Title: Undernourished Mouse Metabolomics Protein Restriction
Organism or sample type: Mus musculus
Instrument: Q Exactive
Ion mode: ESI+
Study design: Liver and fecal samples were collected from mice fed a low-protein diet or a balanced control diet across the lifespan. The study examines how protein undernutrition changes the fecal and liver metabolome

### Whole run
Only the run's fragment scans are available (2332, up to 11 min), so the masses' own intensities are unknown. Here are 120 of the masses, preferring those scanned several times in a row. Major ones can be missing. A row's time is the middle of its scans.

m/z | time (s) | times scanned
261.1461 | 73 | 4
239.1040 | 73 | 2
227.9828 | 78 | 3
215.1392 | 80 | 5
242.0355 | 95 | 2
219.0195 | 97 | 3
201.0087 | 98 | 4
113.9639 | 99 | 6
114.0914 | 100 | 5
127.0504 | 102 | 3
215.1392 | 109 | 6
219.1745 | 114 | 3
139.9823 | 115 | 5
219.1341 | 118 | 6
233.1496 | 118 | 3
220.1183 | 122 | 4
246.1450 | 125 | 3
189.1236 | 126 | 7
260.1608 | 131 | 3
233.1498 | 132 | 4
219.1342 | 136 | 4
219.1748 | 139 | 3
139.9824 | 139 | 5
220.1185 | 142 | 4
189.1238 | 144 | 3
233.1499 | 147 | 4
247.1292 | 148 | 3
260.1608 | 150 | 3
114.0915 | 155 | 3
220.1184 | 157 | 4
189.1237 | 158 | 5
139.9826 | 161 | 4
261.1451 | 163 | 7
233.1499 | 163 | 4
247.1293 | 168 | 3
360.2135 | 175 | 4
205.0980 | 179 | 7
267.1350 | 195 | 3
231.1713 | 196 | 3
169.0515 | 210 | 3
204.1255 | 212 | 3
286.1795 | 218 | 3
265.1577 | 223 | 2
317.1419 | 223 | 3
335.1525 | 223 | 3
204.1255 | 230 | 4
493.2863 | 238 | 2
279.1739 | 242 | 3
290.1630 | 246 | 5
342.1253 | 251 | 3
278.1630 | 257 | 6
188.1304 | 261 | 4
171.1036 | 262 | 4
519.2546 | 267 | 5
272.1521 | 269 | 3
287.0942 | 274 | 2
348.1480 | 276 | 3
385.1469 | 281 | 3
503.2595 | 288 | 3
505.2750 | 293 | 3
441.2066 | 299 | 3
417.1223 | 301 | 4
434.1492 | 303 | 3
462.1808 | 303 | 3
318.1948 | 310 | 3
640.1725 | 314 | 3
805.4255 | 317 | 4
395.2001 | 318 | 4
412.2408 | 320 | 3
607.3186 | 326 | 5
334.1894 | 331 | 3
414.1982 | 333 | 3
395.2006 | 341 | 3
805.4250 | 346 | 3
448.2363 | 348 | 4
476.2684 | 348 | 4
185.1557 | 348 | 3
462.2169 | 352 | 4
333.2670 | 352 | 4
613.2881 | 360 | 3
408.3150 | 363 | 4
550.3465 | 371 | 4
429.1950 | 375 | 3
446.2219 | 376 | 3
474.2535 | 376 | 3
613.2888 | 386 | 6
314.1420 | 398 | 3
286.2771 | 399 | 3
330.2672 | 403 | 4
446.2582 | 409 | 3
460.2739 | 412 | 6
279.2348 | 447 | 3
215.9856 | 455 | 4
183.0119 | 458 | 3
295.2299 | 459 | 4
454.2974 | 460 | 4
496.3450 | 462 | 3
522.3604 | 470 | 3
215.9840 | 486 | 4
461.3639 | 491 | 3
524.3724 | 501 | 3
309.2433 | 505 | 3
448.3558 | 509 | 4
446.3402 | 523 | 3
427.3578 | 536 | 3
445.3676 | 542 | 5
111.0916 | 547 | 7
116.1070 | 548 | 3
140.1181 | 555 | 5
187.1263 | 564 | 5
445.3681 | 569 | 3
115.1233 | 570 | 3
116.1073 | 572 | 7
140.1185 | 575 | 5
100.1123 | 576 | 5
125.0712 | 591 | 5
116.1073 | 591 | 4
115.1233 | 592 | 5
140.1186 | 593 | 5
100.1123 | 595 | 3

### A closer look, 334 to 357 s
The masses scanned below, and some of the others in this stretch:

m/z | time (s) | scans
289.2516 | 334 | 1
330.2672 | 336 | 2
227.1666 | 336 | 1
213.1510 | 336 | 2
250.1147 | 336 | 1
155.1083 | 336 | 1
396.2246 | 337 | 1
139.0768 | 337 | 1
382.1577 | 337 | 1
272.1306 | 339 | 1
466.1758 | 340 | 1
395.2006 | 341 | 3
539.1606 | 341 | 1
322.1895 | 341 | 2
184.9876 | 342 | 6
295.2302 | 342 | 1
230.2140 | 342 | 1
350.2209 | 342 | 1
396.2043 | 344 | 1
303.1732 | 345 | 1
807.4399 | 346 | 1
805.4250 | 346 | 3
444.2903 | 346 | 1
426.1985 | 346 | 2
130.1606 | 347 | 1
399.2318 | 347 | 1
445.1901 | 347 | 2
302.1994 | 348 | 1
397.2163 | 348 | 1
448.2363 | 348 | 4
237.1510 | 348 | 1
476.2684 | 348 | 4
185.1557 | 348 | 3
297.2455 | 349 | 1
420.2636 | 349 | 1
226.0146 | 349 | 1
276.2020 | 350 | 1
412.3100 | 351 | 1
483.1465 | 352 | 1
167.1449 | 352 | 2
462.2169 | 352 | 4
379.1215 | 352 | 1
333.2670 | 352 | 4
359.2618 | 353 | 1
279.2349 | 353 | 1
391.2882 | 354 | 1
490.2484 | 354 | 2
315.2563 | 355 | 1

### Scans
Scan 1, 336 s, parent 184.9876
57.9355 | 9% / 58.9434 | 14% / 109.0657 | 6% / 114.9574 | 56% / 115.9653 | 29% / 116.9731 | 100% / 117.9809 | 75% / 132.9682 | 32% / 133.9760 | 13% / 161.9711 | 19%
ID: Likely inorganic or metal-containing ion. (p = 0.80)

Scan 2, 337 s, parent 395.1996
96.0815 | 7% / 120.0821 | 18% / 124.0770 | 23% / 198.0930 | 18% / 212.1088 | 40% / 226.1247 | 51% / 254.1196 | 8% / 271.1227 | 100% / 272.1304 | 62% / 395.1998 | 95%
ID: Tentative formulas, best first: C23H27N2O4+, score 0.21.

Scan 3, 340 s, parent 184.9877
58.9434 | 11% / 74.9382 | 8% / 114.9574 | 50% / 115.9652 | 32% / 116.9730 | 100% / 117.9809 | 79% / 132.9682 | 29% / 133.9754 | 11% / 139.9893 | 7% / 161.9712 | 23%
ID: Likely inorganic or metal-containing ion. (p = 0.80)

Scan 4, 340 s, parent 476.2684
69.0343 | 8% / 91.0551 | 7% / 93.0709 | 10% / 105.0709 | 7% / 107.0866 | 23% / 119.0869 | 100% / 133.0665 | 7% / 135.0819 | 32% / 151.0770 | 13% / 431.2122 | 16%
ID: Tentative composition C26H38NO7+. (p = 0.61).
Peak formulas, by exact mass:
431.2122 C24H31O7+ (loss of C2H7N)
151.0770 C9H11O2+
135.0819 C9H11O+
133.0665 C9H9O+
119.0869 C9H11+
107.0866 C8H11+
105.0709 C8H9+
93.0709 C7H9+
91.0551 C7H7+
69.0343 C4H5O+

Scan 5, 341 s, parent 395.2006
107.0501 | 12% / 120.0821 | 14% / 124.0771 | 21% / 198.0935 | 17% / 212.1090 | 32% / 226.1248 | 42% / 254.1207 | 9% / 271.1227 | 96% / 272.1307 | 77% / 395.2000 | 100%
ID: Tentative composition C23H27N2O4+. A better scan would help confirm this. (p = 0.89).
Peak formulas, by exact mass:
395.2000 C23H27N2O4+ precursor
272.1307 C16H18NO3+
254.1207 C16H16NO2+
226.1248 C15H16NO+
212.1090 C14H14NO+
198.0935 C13H12NO+
124.0771 C7H10NO+
120.0821 C8H10N+
107.0501 C7H7O+

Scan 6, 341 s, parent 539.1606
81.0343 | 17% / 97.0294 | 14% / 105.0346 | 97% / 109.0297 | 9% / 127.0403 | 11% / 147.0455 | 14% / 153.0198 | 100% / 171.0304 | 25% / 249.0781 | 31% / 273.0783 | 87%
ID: [M+H]+ of C28H26O11; probably O=C(OCC1OC(Oc2cc(O)c3c(c2)OC(c2ccc(O)cc2)CC3=O)C(O)C(O)C1O)c1ccccc1 or a near isomer. (p = 0.73). Class: Flavonoids.
Peak formulas, by exact mass:
273.0783 C15H13O5+
249.0781 C13H13O5+
171.0304 C7H7O5+
153.0198 C7H5O4+
147.0455 C9H7O2+
127.0403 C6H7O3+
109.0297 C6H5O2+
105.0346 C7H5O+
97.0294 C5H5O2+
81.0343 C5H5O+

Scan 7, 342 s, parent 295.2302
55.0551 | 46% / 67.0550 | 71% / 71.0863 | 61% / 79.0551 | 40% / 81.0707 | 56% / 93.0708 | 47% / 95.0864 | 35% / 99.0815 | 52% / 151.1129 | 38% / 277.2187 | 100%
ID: Composition C18H31O3+; not identified further. A better scan would help confirm this. (p = 0.98).
Peak formulas, by exact mass:
277.2187 C18H29O2+ (loss of H2O)
151.1129 C10H15O+
99.0815 C6H11O+
95.0864 C7H11+
93.0708 C7H9+
81.0707 C6H9+
79.0551 C6H7+
71.0863 C5H11+
67.0550 C5H7+
55.0551 C4H7+

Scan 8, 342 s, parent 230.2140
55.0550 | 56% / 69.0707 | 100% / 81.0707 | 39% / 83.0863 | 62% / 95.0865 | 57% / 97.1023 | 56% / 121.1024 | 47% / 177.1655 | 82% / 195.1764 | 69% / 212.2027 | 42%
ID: Composition C13H28NO2+; not identified further. (p = 0.96). Class: Fatty Acyls. A better scan would help confirm this.
Peak formulas, by exact mass:
212.2027 C13H26NO+ (loss of H2O)
195.1764 C13H23O+ (loss of H2O + NH3)
177.1655 C13H21+ (loss of 2 H2O + NH3)
121.1024 C9H13+
97.1023 C7H13+
95.0865 C7H11+
83.0863 C6H11+
81.0707 C6H9+
69.0707 C5H9+
55.0550 C4H7+

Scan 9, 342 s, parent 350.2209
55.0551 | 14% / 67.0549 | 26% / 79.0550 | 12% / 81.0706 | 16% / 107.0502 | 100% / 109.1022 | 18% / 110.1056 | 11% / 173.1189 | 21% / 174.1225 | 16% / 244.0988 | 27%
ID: Small ions: 109.1022 C8H13+, 81.0706 C6H9+, 79.0550 C6H7+, 67.0549 C5H7+, 55.0551 C4H7+.

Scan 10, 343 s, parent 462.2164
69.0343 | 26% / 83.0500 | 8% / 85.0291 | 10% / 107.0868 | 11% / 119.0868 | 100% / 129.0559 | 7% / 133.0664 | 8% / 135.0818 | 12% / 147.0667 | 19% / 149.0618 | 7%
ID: Tentative formulas, best first: C24H32NO8+, score 0.24; C17H36NO13+, score 0.17; C23H33N3O5P+, score 0.09. Small ions: 107.0868 C8H11+.

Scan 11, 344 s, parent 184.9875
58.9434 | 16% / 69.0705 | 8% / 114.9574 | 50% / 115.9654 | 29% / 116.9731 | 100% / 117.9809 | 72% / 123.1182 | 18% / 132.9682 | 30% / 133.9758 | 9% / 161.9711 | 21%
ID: Likely inorganic or metal-containing ion. (p = 0.80)

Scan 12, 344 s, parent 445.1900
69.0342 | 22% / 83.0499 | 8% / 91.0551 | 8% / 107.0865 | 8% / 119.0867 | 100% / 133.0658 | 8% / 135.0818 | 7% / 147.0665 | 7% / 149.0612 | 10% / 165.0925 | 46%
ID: Composition C24H29O8+; not identified further. A better scan would help confirm this. (p = 0.96).
Peak formulas, by exact mass:
165.0925 C10H13O2+
149.0612 C9H9O2+
147.0665 C6H11O4+
135.0818 C9H11O+
133.0658 C9H9O+
119.0867 C9H11+
107.0865 C8H11+
91.0551 C7H7+
83.0499 C5H7O+
69.0342 C4H5O+

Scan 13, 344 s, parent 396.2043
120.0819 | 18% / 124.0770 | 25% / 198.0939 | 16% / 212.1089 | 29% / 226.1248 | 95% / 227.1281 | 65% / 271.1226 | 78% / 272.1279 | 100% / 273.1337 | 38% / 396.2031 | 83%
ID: Unknown.

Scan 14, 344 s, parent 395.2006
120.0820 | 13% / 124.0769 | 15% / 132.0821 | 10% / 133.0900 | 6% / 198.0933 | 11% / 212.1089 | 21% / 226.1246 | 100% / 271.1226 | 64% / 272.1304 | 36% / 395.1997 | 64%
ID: Ion C23H27N2O4+, likely [M+H]+ of C23H26N2O4; structure open. A better scan would help confirm this. (p = 0.73).
Peak formulas, by exact mass:
395.1997 C23H27N2O4+ precursor
272.1304 C16H18NO3+
226.1246 C15H16NO+
212.1089 C14H14NO+
198.0933 C13H12NO+
132.0821 C9H10N+
124.0769 C7H10NO+
120.0820 C8H10N+

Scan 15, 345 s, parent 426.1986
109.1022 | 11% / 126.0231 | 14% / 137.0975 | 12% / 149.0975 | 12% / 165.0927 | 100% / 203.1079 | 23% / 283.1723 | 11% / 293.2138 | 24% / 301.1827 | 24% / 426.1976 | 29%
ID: Tentative composition C19H33NNaO6S+. This ion alone may not settle the call. (p = 0.57).
Peak formulas, by exact mass:
426.1976 C19H33NNaO6S+ precursor
203.1079 C13H15O2+
165.0927 C10H13O2+
149.0975 C10H13O+
137.0975 C9H13O+
126.0231 C2H8NO3S+
109.1022 C8H13+

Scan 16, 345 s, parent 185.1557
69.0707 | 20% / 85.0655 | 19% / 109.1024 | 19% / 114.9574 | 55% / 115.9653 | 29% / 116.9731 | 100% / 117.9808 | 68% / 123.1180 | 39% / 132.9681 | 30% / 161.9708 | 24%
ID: Ion C11H21O2+, likely [M+H]+ of C11H20O2; structure open. Some main peaks are unassigned, so the spectrum may be mixed.

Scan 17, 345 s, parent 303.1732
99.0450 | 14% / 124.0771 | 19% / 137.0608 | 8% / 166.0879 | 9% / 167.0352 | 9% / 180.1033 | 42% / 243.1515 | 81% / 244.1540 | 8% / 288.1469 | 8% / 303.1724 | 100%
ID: Tentatively CCC1=C(C)C(=O)NC1=Cc1[nH]c(C)c(CCC(=O)O)c1C or a related isomer (C17H22N2O3, [M+H]+). (p = 0.51). Class: Tetrapyrroles and derivatives.
Peak formulas, by exact mass:
303.1724 C17H23N2O3+ precursor
243.1515 C15H19N2O+ (loss of C2H4O2)
180.1033 C10H14NO2+
166.0879 C9H12NO2+
137.0608 C8H9O2+
124.0771 C7H10NO+
99.0450 C5H7O2+
Possible structures for C17H22N2O3 [M+H]+ (probability):
CCC1=C(C)C(=O)NC1=Cc1[nH]c(C)c(CCC(=O)O)c1C: 0.29
CCC1=C(CC)C(=Cc2[nH]cc(CCC(=O)O)c2C)NC1=O: 0.05
CCC1=C(C)C(=O)NC1=Cc1cc(C)c(CCCC(=O)O)[nH]1: 0.04
other: 0.62

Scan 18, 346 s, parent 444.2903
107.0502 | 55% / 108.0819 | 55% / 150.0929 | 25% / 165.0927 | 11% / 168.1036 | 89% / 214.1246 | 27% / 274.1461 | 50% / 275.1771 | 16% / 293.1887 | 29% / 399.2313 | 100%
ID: Tentative formulas, best first: C30H38NO2+, score 0.48. Losses from the precursor: C2H7N to 399.2313. Small ions: 108.0819 C7H10N+.

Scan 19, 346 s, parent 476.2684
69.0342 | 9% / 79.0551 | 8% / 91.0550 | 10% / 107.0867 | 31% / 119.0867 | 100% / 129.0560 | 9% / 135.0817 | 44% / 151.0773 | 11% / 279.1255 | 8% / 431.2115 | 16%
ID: Tentative composition C26H38NO7+. (p = 0.61).
Peak formulas, by exact mass:
431.2115 C24H31O7+ (loss of C2H7N)
279.1255 C15H19O5+
151.0773 C9H11O2+
135.0817 C9H11O+
129.0560 C6H9O3+
119.0867 C9H11+
107.0867 C8H11+
91.0550 C7H7+
79.0551 C6H7+
69.0342 C4H5O+

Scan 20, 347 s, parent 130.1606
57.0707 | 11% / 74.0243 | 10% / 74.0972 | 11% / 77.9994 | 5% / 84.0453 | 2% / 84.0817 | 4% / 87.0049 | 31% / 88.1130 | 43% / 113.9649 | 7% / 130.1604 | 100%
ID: Composition C8H20N+; not identified further. (p = 0.98). Class: Organonitrogen compounds. A better scan would help confirm this.
Peak formulas, by exact mass:
130.1604 C8H20N+ precursor
88.1130 C5H14N+ (loss of C3H6)
74.0972 C4H12N+ (loss of C4H8)
57.0707 C4H9+ (loss of C4H11N)

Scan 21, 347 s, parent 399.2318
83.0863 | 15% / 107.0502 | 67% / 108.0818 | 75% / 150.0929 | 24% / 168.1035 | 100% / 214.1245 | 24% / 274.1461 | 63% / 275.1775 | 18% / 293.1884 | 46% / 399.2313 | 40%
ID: Ion C23H31N2O4+, likely [M+H]+ of C23H30N2O4; structure open. A better scan would help confirm this. (p = 0.75).
Peak formulas, by exact mass:
399.2313 C23H31N2O4+ precursor
274.1461 C16H20NO3+
214.1245 C14H16NO+
168.1035 C9H14NO2+
150.0929 C9H12NO+
108.0818 C7H10N+
107.0502 C7H7O+
83.0863 C6H11+

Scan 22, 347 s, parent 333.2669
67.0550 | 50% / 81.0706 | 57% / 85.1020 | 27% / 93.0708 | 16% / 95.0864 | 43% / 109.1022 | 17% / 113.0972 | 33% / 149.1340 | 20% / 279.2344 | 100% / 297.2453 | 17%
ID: Tentative composition C18H37O5+. This ion alone may not settle the call. (p = 0.68).
Peak formulas, by exact mass:
297.2453 C18H33O3+ (loss of 2 H2O)
279.2344 C18H31O2+ (loss of 3 H2O)
149.1340 C11H17+
113.0972 C7H13O+
109.1022 C8H13+
95.0864 C7H11+
93.0708 C7H9+
85.1020 C6H13+
81.0706 C6H9+
67.0550 C5H7+

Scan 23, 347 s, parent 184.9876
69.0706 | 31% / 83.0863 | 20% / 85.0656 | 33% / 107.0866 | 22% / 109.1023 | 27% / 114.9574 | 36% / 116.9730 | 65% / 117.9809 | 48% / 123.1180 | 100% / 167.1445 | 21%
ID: Likely inorganic or metal-containing ion. A better scan would help confirm this. (p = 0.78)

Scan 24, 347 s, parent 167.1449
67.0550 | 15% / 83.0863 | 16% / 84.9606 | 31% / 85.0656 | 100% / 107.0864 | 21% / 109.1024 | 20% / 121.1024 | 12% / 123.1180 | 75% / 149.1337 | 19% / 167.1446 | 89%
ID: Comes out with scan 16, and the two masses fit one molecule, C11H20O2, as [M+H]+ there and [M+H-H2O]+ here. So this ion is probably C11H19O+.
Peak formulas, by exact mass:
167.1446 C11H19O+ precursor
149.1337 C11H17+ (loss of H2O)
123.1180 C9H15+ (loss of C2H4O)
121.1024 C9H13+ (loss of C2H6O)
109.1024 C8H13+ (loss of C3H6O)
107.0864 C8H11+ (loss of C3H8O)
85.0656 C5H9O+ (loss of C6H10)
83.0863 C6H11+ (loss of C5H8O)
67.0550 C5H7+

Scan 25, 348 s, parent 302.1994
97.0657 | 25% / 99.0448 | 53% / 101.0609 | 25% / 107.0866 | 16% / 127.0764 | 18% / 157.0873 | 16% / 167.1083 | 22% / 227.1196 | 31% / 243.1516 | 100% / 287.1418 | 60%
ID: Small ions: 107.0866 C8H11+.

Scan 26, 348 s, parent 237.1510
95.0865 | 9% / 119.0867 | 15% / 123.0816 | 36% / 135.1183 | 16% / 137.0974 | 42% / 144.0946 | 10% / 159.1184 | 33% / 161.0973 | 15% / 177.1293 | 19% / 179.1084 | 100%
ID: Ion C14H21O3+, likely [M+H]+ of C14H20O3; structure open. A better scan would help confirm this. (p = 0.73).
Peak formulas, by exact mass:
179.1084 C11H15O2+ (loss of C3H6O)
177.1293 C12H17O+ (loss of C2H4O2)
161.0973 C11H13O+ (loss of C3H8O2)
159.1184 C12H15+ (loss of C2H6O3)
137.0974 C9H13O+
135.1183 C10H15+
123.0816 C8H11O+
119.0867 C9H11+
95.0865 C7H11+
Possible structures for C14H20O3 [M+H]+ (probability):
CC(=O)C=C(C)C12OOC(C=C1C)CC2(C)C: 0.43
CC(=O)C=C(C)C12OC1(C)C1OC1CC2(C)C: 0.11
4-[5-(4-oxopentan-2-yl)furan-2-yl]pentan-2-one, CC(=O)CC(C)c1ccc(C(C)CC(C)=O)o1: 0.09
other: 0.37

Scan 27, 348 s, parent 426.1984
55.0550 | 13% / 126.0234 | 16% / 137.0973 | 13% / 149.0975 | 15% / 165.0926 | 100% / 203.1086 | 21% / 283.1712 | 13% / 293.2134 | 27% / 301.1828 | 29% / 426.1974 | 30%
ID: Tentative formulas, best first: C21H32NO6S+, score 0.09. Small ions: 55.0550 C4H7+.

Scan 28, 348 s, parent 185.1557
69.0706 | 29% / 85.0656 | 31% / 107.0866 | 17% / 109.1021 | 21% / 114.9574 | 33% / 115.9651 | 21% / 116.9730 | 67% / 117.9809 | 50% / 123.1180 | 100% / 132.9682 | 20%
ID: Ion C11H21O2+, likely [M+H]+ of C11H20O2; structure open. (p = 0.85).
Peak formulas, by exact mass:
123.1180 C9H15+ (loss of C2H6O2)
109.1021 C8H13+ (loss of C3H8O2)
107.0866 C8H11+
85.0656 C5H9O+
69.0706 C5H9+

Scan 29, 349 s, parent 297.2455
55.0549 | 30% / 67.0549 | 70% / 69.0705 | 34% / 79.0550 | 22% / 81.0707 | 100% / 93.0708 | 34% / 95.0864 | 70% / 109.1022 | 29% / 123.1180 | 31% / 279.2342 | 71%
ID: Composition C18H33O3+; not identified further. A better scan would help confirm this. (p = 0.96).
Peak formulas, by exact mass:
279.2342 C18H31O2+ (loss of H2O)
123.1180 C9H15+
109.1022 C8H13+
95.0864 C7H11+
93.0708 C7H9+
81.0707 C6H9+
79.0550 C6H7+
69.0705 C5H9+
67.0549 C5H7+
55.0549 C4H7+

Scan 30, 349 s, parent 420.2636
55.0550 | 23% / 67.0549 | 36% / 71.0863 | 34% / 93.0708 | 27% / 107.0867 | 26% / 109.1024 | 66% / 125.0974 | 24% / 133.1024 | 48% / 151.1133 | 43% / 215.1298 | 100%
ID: Ion C20H38NO8+, likely [M+NH4]+ of C20H34O8; structure open. A better scan would help confirm this. (p = 0.74).
Peak formulas, by exact mass:
215.1298 C11H19O4+
151.1133 C10H15O+
133.1024 C10H13+
125.0974 C8H13O+
109.1024 C8H13+
107.0867 C8H11+
93.0708 C7H9+
71.0863 C5H11+
67.0549 C5H7+
55.0550 C4H7+
Possible structures for C20H34O8 [M+NH4]+ (probability):
5S-HETE di-endoperoxide, CCCCCC(O)CCC1OOC(C=CC(O)CCCC(=O)O)C2CC1OO2: 0.11
other: 0.89

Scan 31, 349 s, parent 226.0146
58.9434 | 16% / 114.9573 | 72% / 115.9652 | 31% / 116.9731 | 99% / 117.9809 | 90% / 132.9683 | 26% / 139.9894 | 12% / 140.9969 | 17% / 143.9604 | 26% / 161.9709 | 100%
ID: Likely inorganic or metal-containing ion. (p = 0.80)

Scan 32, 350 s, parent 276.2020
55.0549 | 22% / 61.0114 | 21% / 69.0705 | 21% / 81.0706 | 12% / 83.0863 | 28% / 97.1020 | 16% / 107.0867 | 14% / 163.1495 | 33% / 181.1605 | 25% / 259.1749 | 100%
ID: Tentative composition C14H30NO2S+. A better scan would help confirm this. (p = 0.71).
Peak formulas, by exact mass:
259.1749 C14H27O2S+ (loss of NH3)
181.1605 C12H21O+
163.1495 C12H19+
107.0867 C8H11+
97.1020 C7H13+
83.0863 C6H11+
81.0706 C6H9+
69.0705 C5H9+
61.0114 C2H5S+
55.0549 C4H7+
Possible structures for C14H26O2S [M+NH4]+ (probability):
CCCCCCCCCC1CC(=O)OCCS1 (in silico): 0.10
other: 0.90

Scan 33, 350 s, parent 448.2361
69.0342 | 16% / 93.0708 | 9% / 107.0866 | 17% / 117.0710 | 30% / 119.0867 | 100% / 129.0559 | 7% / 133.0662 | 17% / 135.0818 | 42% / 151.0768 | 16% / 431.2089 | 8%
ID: Ion C24H34NO7+, likely [M+NH4]+ of C24H30O7; structure open. A better scan would help confirm this. (p = 0.72).
Peak formulas, by exact mass:
431.2089 C24H31O7+ (loss of NH3)
151.0768 C9H11O2+
135.0818 C9H11O+
133.0662 C9H9O+
129.0559 C6H9O3+
119.0867 C9H11+
117.0710 C9H9+
107.0866 C8H11+
93.0708 C7H9+
69.0342 C4H5O+

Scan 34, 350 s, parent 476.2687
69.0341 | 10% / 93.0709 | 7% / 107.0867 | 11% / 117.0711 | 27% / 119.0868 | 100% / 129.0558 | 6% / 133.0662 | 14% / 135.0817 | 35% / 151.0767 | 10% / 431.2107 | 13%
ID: Ion C23H42NO7S+, likely [M+NH4]+ of C23H38O7S; structure open. (p = 0.83). Class: Steroids and steroid derivatives. A better scan would help confirm this.
Peak formulas, by exact mass:
431.2107 C21H35O7S+ (loss of C2H7N)
151.0767 C9H11O2+
135.0817 C9H11O+
133.0662 C9H9O+
129.0558 C6H9O3+
119.0868 C9H11+
117.0711 C9H9+
107.0867 C8H11+
93.0709 C7H9+
69.0341 C4H5O+
Possible structures for C23H38O7S [M+NH4]+ (probability):
CC(CC(=O)O)C1CCC2C3C(O)CC4CC(OS(=O)(=O)O)CCC4(C)C3CCC12C (in silico): 0.05
CC(CC(=O)O)C1CCC2C3C(OS(=O)(=O)O)CC4CC(O)CCC4(C)C3CCC12C (in silico): 0.05
Deoxycholic acid 3-sulfate, CC(CCC(=O)O)C1CCC2C3CCC4CC(OS(=O)(=O)O)CCC4(C)C3CC(O)C12: 0.03
other: 0.87

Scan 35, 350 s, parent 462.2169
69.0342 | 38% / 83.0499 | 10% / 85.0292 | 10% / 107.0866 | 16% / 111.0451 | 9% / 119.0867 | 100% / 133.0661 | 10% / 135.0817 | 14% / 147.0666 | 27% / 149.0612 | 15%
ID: Tentative formulas, best first: C21H36NO8S+, score 0.45; C17H36NO13+, score 0.09. Small ions: 107.0866 C8H11+, 85.0292 C4H5O2+.

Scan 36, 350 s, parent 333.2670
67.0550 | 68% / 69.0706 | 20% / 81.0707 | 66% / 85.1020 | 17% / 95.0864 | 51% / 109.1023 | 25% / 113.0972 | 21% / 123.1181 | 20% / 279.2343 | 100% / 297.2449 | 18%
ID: Tentative composition C18H37O5+. This ion alone may not settle the call. (p = 0.54).
Peak formulas, by exact mass:
297.2449 C18H33O3+ (loss of 2 H2O)
279.2343 C18H31O2+ (loss of 3 H2O)
123.1181 C9H15+
113.0972 C7H13O+
109.1023 C8H13+
95.0864 C7H11+
85.1020 C6H13+
81.0707 C6H9+
69.0706 C5H9+
67.0550 C5H7+

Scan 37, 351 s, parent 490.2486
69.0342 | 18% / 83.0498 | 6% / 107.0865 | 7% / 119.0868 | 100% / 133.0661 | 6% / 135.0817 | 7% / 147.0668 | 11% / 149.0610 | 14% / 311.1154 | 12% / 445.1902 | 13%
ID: Tentative formulas, best first: C23H40NO8S+, score 0.21. Losses from the precursor: C2H7N to 445.1902. Small ions: 107.0865 C8H11+.

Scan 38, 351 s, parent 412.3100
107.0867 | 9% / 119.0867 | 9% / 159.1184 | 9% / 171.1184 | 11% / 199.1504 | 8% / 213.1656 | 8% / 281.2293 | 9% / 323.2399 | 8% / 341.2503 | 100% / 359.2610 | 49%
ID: Tentatively Norcholic acid, CC(CC(=O)O)C1CCC2C3C(O)CC4CC(O)CCC4(C)C3CC(O)C12C or a related isomer (C23H38O5, [M+NH4]+). (p = 0.69). Class: Steroids and steroid derivatives. A better scan would help confirm this.
Peak formulas, by exact mass:
359.2610 C23H35O3+ (loss of 2 H2O + NH3)
341.2503 C23H33O2+
323.2399 C23H31O+
281.2293 C21H29+
213.1656 C16H21+
199.1504 C15H19+
171.1184 C13H15+
159.1184 C12H15+
119.0867 C9H11+
107.0867 C8H11+
Possible structures for C23H38O5 [M+NH4]+ (probability):
Norcholic acid, CC(CC(=O)O)C1CCC2C3C(O)CC4CC(O)CCC4(C)C3CC(O)C12C: 0.11
CC(CCC(=O)O)C1CCC2C1C(O)CC1C2C(O)CC2CC(O)CCC21C: 0.05
Noravicholic acid, CC(CC(=O)O)C1C(O)CC2C3C(O)CC4CC(O)CCC4(C)C3CCC21C: 0.03
CC(CCC(=O)O)C1CCC2C3C(O)CC4CC(O)CCC4C3CC(O)C12C: 0.03
CC12CCC(O)CC1CC(O)C1C2CC(O)C2(C)C(CCCC(=O)O)CCC12: 0.03
other: 0.75

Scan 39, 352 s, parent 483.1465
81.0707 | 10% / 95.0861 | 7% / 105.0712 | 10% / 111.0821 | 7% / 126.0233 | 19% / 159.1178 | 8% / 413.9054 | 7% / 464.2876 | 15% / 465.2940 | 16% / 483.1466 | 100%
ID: Tentative composition C29H23O7+. This ion alone may not settle the call.

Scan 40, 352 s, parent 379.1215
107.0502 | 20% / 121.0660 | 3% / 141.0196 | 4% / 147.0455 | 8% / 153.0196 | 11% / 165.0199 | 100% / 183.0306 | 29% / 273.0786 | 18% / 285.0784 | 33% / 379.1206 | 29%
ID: Ion C22H19O6+, likely [M+H]+ of C22H18O6; structure open. A better scan would help confirm this. (p = 0.90).
Peak formulas, by exact mass:
379.1206 C22H19O6+ precursor
285.0784 C16H13O5+ (loss of C6H6O)
273.0786 C15H13O5+
183.0306 C8H7O5+
165.0199 C8H5O4+
153.0196 C7H5O4+
147.0455 C9H7O2+
141.0196 C6H5O4+
107.0502 C7H7O+
Possible structures for C22H18O6 [M+H]+ (probability):
Phelligrin A, O=C1CC(c2ccc(O)cc2)Oc2cc(O)c(Cc3ccccc3O)c(O)c21: 0.14
O=C1CC(c2ccc(O)cc2)Oc2c(Cc3ccc(O)cc3)c(O)cc(O)c21: 0.04
O=C1CC(c2ccc(O)cc2)Oc2c(Cc3ccccc3O)c(O)cc(O)c21 (in silico): 0.04
other: 0.78

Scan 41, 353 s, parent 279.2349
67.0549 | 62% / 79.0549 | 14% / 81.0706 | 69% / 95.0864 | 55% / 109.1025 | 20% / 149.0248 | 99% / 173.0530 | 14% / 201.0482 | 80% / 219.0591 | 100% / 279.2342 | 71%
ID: Composition C18H31O2+; not identified further. A better scan would help confirm this.

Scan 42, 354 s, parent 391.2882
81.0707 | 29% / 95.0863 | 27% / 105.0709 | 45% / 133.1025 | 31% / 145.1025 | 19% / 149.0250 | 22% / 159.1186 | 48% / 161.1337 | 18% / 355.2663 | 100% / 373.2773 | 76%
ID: [M+H-H2O]+ of C24H40O5; probably cholic acid, CC(CCC(=O)O)C1CCC2C3C(O)CC4CC(O)CCC4(C)C3CC(O)C12C or a near isomer. (p = 0.76). Class: Steroids and steroid derivatives. A better scan would help confirm this.
Peak formulas, by exact mass:
373.2773 C24H37O3+ (loss of H2O)
355.2663 C24H35O2+ (loss of 2 H2O)
161.1337 C12H17+
159.1186 C12H15+
149.0250 C8H5O3+
145.1025 C11H13+
133.1025 C10H13+
105.0709 C8H9+
95.0863 C7H11+
81.0707 C6H9+
Possible structures (probability):
cholic acid, CC(CCC(=O)O)C1CCC2C3C(O)CC4CC(O)CCC4(C)C3CC(O)C12C as [M+H-H2O]+: 0.42
3beta-Hydroxy-11-oxo-5beta-cholan-24-oic Acid, CC(CCC(=O)O)C1CCC2C3CCC4CC(O)CCC4(C)C3C(=O)CC12C as [M+H]+: 0.05
3alpha,12beta-Dihydroxy-5beta-chol-9(11)-en-24-oic Acid, CC(CCC(=O)O)C1CCC2C3CCC4CC(O)CCC4(C)C3=CC(O)C12C as [M+H]+: 0.04
other: 0.49

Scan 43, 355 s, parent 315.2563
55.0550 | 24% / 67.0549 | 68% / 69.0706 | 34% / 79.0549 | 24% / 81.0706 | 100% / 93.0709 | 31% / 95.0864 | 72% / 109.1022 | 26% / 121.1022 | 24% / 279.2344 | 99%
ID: [M+H]+ of C18H34O4, probably Dibutyl sebacate, CCCCOC(=O)CCCCCCCCC(=O)OCCCC. A better scan would help confirm this. (p = 0.73).
Peak formulas, by exact mass:
279.2344 C18H31O2+ (loss of 2 H2O)
121.1022 C9H13+
109.1022 C8H13+
95.0864 C7H11+
93.0709 C7H9+
81.0706 C6H9+
79.0549 C6H7+
69.0706 C5H9+
67.0549 C5H7+
55.0550 C4H7+
Possible structures for C18H34O4 [M+H]+ (probability):
Dibutyl sebacate, CCCCOC(=O)CCCCCCCCC(=O)OCCCC: 0.73
other: 0.27

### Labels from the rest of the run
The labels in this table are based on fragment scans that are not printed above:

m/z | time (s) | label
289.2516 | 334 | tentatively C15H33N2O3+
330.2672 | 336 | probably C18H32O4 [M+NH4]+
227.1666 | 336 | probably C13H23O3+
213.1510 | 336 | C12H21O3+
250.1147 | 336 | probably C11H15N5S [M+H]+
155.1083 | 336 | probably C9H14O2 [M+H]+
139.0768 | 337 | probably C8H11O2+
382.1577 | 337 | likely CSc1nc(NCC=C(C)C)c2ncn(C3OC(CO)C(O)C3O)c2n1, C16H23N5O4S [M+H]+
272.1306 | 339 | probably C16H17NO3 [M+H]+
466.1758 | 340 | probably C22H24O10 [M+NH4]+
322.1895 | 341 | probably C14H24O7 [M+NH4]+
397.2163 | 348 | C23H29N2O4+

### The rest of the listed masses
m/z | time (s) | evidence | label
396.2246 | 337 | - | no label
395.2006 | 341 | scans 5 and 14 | probably C23H26N2O4 [M+H]+
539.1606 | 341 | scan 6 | likely O=C(OCC1OC(Oc2cc(O)c3c(c2)OC(c2ccc(O)cc2)CC3=O)C(O)C(O)C1O)c1ccccc1 or an isomer, C28H26O11 [M+H]+
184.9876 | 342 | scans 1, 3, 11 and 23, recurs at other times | probably an inorganic or metal-containing ion (perhaps background, or a peak's tail)
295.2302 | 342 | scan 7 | probably C18H31O3+
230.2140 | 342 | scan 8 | probably C13H28NO2+
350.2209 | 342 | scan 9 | no label
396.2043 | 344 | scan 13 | no label
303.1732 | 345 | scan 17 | tentatively CCC1=C(C)C(=O)NC1=Cc1[nH]c(C)c(CCC(=O)O)c1C or an isomer, C17H22N2O3 [M+H]+
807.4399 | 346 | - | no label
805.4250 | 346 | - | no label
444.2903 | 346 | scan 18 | no label
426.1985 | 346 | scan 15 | tentatively C19H33NNaO6S+
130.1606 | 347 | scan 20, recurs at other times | probably C8H20N+ (perhaps background, or a peak's tail)
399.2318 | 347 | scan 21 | probably C23H30N2O4 [M+H]+
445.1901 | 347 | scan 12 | probably C24H29O8+
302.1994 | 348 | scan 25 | no label
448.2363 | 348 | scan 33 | probably C24H30O7 [M+NH4]+
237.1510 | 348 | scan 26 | probably C14H20O3 [M+H]+
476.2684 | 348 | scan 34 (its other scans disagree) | probably C23H38O7S [M+NH4]+
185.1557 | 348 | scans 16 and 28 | probably C11H20O2 [M+H]+ (the spectrum may be mixed)
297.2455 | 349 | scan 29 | probably C18H33O3+
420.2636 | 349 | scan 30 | probably C20H34O8 [M+NH4]+
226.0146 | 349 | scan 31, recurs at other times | probably an inorganic or metal-containing ion (perhaps background, or a peak's tail)
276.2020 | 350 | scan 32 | tentatively C14H30NO2S+
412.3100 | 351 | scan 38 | tentatively Norcholic acid or an isomer, C23H38O5 [M+NH4]+
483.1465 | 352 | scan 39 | tentatively C29H23O7+
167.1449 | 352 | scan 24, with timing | probably [M+H-H2O]+ of the molecule that gives 185.1557 (C11H20O2)
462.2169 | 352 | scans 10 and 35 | no label
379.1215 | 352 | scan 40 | probably C22H18O6 [M+H]+
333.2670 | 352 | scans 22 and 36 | tentatively C18H37O5+
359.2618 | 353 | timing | probably [M+H-2H2O]+ of the molecule that gives 412.3100 (tentatively Norcholic acid or an isomer)
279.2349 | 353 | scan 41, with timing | probably [M+H-2H2O]+ of the molecule that gives 315.2563 (likely Dibutyl sebacate), usually a lab contaminant
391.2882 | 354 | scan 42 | likely cholic acid or an isomer, C24H40O5 [M+H-H2O]+
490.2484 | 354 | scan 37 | no label
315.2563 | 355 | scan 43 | likely Dibutyl sebacate, C18H34O4 [M+H]+, usually a lab contaminant

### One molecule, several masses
- At 348 s, 2 masses probably come from one molecule, C11H20O2: 185.1557 [M+H]+ and 167.1449 [M+H-H2O]+.
- At 351 s, 2 masses probably come from one molecule, tentatively Norcholic acid or an isomer (C23H38O5): 412.3100 [M+NH4]+ and 359.2618 [M+H-2H2O]+.
- At 355 s, 2 masses probably come from one molecule, likely Dibutyl sebacate (C18H34O4), usually a lab contaminant: 315.2563 [M+H]+ and 279.2349 [M+H-2H2O]+.